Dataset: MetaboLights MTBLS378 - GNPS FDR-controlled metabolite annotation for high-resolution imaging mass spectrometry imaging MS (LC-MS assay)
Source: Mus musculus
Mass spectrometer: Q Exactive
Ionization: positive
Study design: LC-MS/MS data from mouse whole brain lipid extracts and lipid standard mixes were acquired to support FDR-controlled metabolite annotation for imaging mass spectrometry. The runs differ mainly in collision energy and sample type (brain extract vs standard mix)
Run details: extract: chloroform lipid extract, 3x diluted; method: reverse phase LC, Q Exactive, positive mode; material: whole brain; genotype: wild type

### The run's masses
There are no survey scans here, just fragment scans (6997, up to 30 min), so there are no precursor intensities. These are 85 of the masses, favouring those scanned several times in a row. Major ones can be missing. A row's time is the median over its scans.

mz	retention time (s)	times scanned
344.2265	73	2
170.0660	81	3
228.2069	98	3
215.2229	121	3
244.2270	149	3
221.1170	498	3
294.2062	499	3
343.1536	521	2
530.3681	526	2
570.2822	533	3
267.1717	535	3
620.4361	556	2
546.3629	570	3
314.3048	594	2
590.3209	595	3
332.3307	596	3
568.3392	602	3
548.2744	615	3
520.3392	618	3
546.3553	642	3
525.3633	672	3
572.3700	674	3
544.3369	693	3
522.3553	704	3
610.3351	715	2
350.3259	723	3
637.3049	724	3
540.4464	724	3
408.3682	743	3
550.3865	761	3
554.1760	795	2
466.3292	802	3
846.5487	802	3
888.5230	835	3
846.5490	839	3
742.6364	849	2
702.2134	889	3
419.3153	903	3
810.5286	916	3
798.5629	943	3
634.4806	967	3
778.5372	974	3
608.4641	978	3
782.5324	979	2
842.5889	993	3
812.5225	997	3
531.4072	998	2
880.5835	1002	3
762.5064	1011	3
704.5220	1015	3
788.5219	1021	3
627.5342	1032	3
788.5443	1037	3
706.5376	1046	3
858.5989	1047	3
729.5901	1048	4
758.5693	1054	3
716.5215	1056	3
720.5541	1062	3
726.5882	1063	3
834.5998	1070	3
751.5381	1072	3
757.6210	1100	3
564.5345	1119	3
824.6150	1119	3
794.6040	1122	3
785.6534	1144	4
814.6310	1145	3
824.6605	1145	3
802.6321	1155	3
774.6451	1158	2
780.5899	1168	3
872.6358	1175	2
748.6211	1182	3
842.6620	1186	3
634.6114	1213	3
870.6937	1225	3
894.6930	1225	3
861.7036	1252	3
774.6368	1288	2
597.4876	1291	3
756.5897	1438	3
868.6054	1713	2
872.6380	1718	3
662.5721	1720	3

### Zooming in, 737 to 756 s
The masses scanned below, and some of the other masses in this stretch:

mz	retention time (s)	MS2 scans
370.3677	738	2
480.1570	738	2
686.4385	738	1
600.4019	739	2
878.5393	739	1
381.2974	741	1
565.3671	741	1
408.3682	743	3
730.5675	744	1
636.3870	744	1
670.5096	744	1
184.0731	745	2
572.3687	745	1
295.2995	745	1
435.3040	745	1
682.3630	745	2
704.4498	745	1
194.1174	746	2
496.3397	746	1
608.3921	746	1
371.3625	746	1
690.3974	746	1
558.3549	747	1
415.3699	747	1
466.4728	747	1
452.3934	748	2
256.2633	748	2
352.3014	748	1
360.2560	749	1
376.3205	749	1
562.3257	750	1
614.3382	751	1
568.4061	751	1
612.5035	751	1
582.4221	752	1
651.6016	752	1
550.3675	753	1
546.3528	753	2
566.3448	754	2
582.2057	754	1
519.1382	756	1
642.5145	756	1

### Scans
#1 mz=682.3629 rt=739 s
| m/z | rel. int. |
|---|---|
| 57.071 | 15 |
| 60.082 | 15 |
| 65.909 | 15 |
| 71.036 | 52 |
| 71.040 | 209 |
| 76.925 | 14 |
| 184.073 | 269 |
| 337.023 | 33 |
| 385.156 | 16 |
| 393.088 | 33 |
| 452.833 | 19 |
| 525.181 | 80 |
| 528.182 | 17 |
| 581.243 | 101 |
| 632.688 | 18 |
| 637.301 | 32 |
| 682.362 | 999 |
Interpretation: By mass alone: 60.082 C3H10N+, 57.071 C4H9+.

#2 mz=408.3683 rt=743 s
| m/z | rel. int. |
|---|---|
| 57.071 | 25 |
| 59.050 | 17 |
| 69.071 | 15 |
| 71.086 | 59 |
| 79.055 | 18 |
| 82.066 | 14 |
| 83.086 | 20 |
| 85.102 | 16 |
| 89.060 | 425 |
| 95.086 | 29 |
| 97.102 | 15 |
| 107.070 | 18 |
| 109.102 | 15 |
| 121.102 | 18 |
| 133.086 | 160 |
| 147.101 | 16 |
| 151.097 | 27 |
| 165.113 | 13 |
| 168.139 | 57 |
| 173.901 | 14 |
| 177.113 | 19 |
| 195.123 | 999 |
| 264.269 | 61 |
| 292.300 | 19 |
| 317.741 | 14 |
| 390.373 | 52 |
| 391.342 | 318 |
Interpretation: C22H50NO5+; most likely C22H46O5 as [M+NH4]+. No structure assigned. (p = 0.95). Likely class: Organooxygen compounds.
Candidates for C22H46O5 [M+NH4]+, with the chance of each: 50% 2-[2-[2-(2-tetradecoxyethoxy)ethoxy]ethoxy]ethanol, CCCCCCCCCCCCCCOCCOCCOCCOCCO; 50% none of these
Fragment ions: 391.342 C22H47O5+ (NH3 lost); 195.123 C8H19O5+; 168.139 C10H18NO+; 71.086 C5H11+

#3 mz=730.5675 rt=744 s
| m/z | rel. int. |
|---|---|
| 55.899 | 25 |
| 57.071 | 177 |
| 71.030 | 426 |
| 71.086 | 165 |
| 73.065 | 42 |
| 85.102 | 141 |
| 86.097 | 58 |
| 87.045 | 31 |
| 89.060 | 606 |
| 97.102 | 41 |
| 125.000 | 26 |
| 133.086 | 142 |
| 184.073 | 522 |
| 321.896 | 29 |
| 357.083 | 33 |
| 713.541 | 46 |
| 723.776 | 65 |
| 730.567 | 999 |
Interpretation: By mass alone: 133.086 C6H13O3+, 97.102 C7H13+, 89.060 C4H9O2+, 87.045 C4H7O2+, 86.097 C5H12N+, 85.102 C6H13+, 73.065 C4H9O+, 71.086 C5H11+. Possible markers: 133.086 (polyethylene glycol unit), 89.060 (polyethylene glycol unit).

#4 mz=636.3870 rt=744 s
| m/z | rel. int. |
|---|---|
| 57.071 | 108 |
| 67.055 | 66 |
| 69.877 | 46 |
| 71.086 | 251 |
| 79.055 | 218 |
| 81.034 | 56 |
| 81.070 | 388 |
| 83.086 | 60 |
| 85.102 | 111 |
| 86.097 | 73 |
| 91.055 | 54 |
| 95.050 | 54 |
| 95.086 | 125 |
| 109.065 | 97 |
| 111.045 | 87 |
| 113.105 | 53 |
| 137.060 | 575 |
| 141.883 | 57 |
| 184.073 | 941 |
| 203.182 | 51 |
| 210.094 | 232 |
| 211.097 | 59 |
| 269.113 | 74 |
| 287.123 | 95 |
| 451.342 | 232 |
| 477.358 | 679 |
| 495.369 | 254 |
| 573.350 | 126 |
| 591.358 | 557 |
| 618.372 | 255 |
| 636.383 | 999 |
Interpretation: Precursor loses C2H8NO4P to 495.369. By mass alone: 111.045 C6H7O2+, 109.065 C7H9O+, 95.086 C7H11+, 95.050 C6H7O+, 91.055 C7H7+, 86.097 C5H12N+, 85.102 C6H13+, 83.086 C6H11+, 81.070 C6H9+, 81.034 C5H5O+, 79.055 C6H7+, 71.086 C5H11+, 67.055 C5H7+, 57.071 C4H9+.

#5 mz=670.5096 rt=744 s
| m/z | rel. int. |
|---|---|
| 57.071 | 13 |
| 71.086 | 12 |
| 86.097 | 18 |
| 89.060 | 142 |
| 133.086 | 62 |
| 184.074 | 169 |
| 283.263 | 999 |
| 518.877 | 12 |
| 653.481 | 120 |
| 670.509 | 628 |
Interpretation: [M+NH4]+ of C34H68O11; a weak lead is CCCCCCCCCCCCCCCC(=O)OCCOCCOCCOCCOCCOCCOCCOCCOCCO or something close to it. (p = 0.68). Likely class: Fatty Acyls.
Fragment ions: 670.509 C34H72NO11+ precursor; 283.263 C18H35O2+; 133.086 C6H13O3+; 89.060 C4H9O2+

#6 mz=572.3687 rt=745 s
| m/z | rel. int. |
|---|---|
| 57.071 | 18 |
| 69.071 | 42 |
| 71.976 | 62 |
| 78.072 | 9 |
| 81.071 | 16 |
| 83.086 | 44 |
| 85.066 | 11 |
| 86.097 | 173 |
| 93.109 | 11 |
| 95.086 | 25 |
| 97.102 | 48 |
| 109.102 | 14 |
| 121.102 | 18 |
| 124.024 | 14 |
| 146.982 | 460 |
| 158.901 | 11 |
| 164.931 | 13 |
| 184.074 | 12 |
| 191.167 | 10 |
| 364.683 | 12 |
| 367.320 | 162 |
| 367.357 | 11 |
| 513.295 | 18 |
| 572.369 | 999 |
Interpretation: C28H56NNaO7P+; most likely C28H56NO7P as [M+Na]+. No structure assigned. (p = 0.94). Likely class: Glycerophospholipids.
Fragment ions: 572.369 C28H56NNaO7P+ precursor; 367.320 C21H44NaO3+; 146.982 C2H5NaO4P+; 97.102 C7H13+; 95.086 C7H11+; 86.097 C5H12N+; 83.086 C6H11+; 69.071 C5H9+

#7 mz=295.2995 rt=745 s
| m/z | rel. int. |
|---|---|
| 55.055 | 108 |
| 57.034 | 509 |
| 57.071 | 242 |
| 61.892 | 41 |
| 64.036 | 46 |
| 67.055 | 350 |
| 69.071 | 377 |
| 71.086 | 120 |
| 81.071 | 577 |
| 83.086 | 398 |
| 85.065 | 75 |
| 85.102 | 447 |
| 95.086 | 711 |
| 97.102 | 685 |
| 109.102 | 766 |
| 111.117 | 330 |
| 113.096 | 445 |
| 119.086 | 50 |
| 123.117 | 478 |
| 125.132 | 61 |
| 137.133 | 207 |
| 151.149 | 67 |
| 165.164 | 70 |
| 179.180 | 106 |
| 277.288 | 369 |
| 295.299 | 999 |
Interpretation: The ion is C20H39O+. (p = 0.99).
Fragment ions: 295.299 C20H39O+ precursor; 179.180 C13H23+; 165.164 C12H21+; 151.149 C11H19+; 137.133 C10H17+; 125.132 C9H17+; 123.117 C9H15+; 113.096 C7H13O+; 111.117 C8H15+; 109.102 C8H13+; 97.102 C7H13+; 95.086 C7H11+; 85.102 C6H13+; 85.065 C5H9O+; 83.086 C6H11+; 81.071 C6H9+; 71.086 C5H11+; 69.071 C5H9+; 67.055 C5H7+; 57.071 C4H9+; 57.034 C3H5O+; 55.055 C4H7+

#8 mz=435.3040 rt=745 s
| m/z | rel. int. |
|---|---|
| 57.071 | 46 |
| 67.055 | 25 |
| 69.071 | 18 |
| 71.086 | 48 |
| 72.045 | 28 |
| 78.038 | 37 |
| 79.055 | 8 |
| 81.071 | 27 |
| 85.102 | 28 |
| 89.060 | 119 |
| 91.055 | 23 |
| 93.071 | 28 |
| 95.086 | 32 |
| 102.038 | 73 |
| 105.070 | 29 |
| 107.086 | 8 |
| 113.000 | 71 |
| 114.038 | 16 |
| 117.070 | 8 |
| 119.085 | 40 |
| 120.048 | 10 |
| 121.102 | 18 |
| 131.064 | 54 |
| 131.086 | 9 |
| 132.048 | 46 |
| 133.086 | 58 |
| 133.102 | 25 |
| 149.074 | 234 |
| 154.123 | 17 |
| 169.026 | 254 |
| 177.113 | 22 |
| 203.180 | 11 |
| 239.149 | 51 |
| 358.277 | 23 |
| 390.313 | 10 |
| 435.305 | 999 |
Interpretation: Comes out with scan 2, and together they fit one molecule, C22H46O5, as [M+NH4]+ there and [M+2Na-H]+ here. Going by this scan only: By mass alone: 154.123 C9H16NO+, 133.102 C10H13+, 121.102 C9H13+, 119.085 C9H11+, 105.070 C8H9+, 95.086 C7H11+, 93.071 C7H9+, 91.055 C7H7+, 89.060 C4H9O2+, 85.102 C6H13+, 81.071 C6H9+, 72.045 C3H6NO+, 71.086 C5H11+, 67.055 C5H7+, 57.071 C4H9+. Possible markers: 89.060 (polyethylene glycol unit).

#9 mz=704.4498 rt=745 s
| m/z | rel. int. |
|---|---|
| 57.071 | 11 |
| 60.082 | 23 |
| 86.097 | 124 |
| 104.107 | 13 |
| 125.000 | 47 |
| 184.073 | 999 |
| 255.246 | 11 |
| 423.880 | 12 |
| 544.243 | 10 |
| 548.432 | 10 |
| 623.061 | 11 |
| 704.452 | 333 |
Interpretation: A weak lead: PC 28:3;O2, C36H66NO10P, [M+H]+. (p = 0.65).
Fragment ions: 704.452 C36H67NO10P+ precursor; 125.000 C2H6O4P+; 86.097 C5H12N+

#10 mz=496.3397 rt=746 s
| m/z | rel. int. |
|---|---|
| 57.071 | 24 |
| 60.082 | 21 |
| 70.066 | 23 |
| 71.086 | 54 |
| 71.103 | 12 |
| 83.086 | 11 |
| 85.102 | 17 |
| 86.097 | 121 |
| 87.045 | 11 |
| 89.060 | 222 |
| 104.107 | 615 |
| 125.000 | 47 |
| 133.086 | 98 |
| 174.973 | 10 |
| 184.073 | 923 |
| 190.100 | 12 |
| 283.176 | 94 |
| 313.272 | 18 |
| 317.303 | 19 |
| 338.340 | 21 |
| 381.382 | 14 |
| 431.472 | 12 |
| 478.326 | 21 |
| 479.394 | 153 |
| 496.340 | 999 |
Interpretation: LPC 16:0, C24H50NO7P, [M+H]+; lysophosphatidylcholine by its class-specific fragments. The spectrum gives chain length, not branching or attachment site.
Fragment ions: 496.340 C24H51NO7P+ precursor; 125.000 C2H6O4P+; 104.107 C5H14NO+; 86.097 C5H12N+; 71.086 C5H11+

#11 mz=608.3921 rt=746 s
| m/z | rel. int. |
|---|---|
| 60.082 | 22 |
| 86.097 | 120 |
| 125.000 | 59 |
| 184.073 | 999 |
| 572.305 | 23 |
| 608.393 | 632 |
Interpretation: A weak lead: PC 22:1;O, C30H58NO9P, [M+H]+. (p = 0.79).
Fragment ions: 608.393 C30H59NO9P+ precursor; 125.000 C2H6O4P+; 86.097 C5H12N+

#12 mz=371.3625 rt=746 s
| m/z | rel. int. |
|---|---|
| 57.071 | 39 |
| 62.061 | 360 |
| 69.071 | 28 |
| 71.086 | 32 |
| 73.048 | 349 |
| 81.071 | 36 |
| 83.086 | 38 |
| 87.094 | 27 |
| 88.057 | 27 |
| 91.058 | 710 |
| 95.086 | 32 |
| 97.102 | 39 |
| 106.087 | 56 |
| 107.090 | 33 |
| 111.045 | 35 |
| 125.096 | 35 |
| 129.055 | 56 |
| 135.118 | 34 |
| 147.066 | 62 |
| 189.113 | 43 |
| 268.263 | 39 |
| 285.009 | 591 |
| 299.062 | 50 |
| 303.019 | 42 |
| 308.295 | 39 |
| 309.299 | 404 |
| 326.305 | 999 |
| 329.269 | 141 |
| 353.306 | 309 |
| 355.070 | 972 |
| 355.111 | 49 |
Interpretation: Precursor loses C2H7N to 326.305. By mass alone: 129.055 C6H9O3+, 106.087 C4H12NO2+, 62.061 C2H8NO+.

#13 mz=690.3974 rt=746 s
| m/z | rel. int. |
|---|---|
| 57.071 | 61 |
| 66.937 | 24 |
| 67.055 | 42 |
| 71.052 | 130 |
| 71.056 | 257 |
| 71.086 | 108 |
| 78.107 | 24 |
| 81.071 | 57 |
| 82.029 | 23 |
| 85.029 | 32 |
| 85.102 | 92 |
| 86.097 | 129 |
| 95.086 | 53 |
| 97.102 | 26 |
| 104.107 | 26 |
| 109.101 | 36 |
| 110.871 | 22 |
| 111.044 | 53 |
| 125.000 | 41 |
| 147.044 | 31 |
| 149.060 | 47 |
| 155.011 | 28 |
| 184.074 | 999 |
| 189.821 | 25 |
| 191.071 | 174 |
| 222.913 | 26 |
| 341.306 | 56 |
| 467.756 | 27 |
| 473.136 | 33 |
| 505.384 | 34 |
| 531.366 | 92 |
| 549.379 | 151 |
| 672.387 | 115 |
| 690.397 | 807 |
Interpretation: Tentative composition C34H61NO11P+. (p = 0.75). Likely class: Glycerophospholipids.
Fragment ions: 690.397 C34H61NO11P+ precursor; 549.379 C32H53O7+; 531.366 C25H56O9P+; 341.306 C21H41O3+; 191.071 C11H11O3+; 149.060 C9H9O2+; 125.000 C2H6O4P+; 111.044 C6H7O2+; 95.086 C7H11+; 86.097 C5H12N+; 85.102 C6H13+; 81.071 C6H9+; 71.086 C5H11+; 67.055 C5H7+; 57.071 C4H9+

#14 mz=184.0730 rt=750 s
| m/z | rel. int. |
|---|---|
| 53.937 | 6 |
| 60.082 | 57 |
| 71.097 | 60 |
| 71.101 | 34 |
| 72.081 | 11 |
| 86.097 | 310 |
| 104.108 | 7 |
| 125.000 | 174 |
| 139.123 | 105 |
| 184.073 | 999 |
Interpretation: The ion is C5H15NO4P+. Possibly formed in the source. (p = 1.00).
Fragment ions: 125.000 C2H6O4P+ (C3H9N lost); 86.097 C5H12N+ (H3PO4 lost); 60.082 C3H10N+

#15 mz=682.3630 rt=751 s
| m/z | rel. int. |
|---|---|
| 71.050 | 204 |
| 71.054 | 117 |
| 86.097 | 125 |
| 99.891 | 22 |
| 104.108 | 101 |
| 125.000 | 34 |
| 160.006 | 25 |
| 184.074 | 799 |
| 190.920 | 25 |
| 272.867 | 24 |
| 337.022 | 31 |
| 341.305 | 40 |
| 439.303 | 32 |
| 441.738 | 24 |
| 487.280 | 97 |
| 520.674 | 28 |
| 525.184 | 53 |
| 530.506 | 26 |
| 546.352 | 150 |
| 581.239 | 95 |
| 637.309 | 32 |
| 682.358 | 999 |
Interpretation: By mass alone: 104.108 C5H14NO+, 86.097 C5H12N+, 71.050 C4H7O+.

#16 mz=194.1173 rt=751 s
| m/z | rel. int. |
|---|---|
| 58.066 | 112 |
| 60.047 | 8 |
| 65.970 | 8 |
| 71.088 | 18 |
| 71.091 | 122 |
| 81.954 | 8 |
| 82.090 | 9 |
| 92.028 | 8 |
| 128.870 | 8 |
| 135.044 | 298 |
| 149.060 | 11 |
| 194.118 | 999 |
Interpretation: C11H16NO2+; most likely C11H15NO2 as [M+H]+. No structure assigned. (p = 0.70).
Candidates, with the chance of each: 21% 3,4-Methylenedioxy-N-methylamphetamine (MDMA), CNC(C)Cc1ccc2c(c1)OCO2 as [M+H]+; 6% trimethyl-(2-oxo-2-phenoxyethyl)azanium, C[N+](C)(C)CC(=O)Oc1ccccc1 as [M]+; 4% (4-carboxyphenyl)methyl-trimethylazanium, C[N+](C)(C)Cc1ccc(C(=O)O)cc1 as [M]+; 4% 1,3-Benzodioxolylbutanamine, CCC(N)Cc1ccc2c(c1)OCO2 as [M+H]+; 65% none of these
Fragment ions: 194.118 C11H16NO2+ precursor; 135.044 C8H7O2+ (C3H9N lost); 58.066 C3H8N+

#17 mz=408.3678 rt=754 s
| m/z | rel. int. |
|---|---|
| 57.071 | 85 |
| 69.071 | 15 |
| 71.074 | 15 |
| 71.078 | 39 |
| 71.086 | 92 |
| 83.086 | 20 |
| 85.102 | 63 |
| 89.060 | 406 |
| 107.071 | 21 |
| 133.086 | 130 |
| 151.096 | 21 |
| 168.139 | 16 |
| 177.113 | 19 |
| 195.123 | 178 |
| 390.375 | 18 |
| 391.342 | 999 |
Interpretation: [M+NH4]+ of C22H46O5; a weak lead is 2-[2-[2-(2-tetradecoxyethoxy)ethoxy]ethoxy]ethanol, CCCCCCCCCCCCCCOCCOCCOCCOCCO or something close to it. (p = 0.67). Likely class: Organooxygen compounds.
Fragment ions: 391.342 C22H47O5+ (NH3 lost); 195.123 C8H19O5+; 85.102 C6H13+; 71.086 C5H11+; 57.071 C4H9+

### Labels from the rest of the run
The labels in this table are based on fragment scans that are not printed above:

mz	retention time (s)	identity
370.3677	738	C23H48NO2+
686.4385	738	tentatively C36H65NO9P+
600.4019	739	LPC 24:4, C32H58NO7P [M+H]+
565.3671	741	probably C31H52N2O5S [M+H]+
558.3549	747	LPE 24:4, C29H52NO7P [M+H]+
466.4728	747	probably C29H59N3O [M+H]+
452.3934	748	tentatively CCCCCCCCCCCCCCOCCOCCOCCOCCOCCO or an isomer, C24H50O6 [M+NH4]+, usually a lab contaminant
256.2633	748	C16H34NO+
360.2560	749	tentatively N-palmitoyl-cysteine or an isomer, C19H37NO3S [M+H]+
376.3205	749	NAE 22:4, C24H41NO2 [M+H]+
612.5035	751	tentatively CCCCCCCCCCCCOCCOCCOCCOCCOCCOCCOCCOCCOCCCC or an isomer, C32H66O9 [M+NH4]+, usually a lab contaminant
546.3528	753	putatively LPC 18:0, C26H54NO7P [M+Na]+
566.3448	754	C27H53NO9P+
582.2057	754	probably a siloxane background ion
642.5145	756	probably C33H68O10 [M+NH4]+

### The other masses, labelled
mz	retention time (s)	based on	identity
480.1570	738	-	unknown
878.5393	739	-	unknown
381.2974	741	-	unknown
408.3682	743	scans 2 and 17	tentatively 2-[2-[2-(2-tetradecoxyethoxy)ethoxy]ethoxy]ethanol or an isomer, C22H46O5 [M+NH4]+, usually a lab contaminant
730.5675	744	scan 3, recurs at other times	unknown (perhaps background, or a peak's tail)
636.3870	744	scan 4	unknown
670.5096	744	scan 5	tentatively CCCCCCCCCCCCCCCC(=O)OCCOCCOCCOCCOCCOCCOCCOCCOCCO or an isomer, C34H68O11 [M+NH4]+, usually a lab contaminant
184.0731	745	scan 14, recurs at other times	C5H15NO4P+ (perhaps background, or a peak's tail)
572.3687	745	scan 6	probably C28H56NO7P [M+Na]+
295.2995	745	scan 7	C20H39O+
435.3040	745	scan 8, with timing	probably [M+2Na-H]+ of the molecule that gives 408.3682 (C22H46O5), usually a lab contaminant
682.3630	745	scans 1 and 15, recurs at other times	unknown (perhaps background, or a peak's tail)
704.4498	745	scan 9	tentatively PC 28:3;O2, C36H66NO10P [M+H]+
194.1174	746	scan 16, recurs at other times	probably C11H15NO2 [M+H]+ (perhaps background, or a peak's tail)
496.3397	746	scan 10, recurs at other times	LPC 16:0, C24H50NO7P [M+H]+ (perhaps background, or a peak's tail)
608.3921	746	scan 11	tentatively PC 22:1;O, C30H58NO9P [M+H]+
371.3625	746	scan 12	unknown
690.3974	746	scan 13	tentatively C34H61NO11P+
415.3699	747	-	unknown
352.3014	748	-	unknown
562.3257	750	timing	probably [M+K]+ of the molecule that gives 546.3528 (putatively LPC 18:0)
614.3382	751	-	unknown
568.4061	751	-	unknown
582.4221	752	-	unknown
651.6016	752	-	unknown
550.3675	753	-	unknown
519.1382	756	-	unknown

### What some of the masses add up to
- At 743 s, 2 masses probably come from one molecule, tentatively 2-[2-[2-(2-tetradecoxyethoxy)ethoxy]ethoxy]ethanol or an isomer (C22H46O5), usually a lab contaminant: 408.3682 [M+NH4]+ and 435.3040 [M+2Na-H]+.
- At 753 s, 2 masses probably come from one molecule, putatively LPC 18:0 (C26H54NO7P): 546.3528 [M+Na]+ and 562.3257 [M+K]+.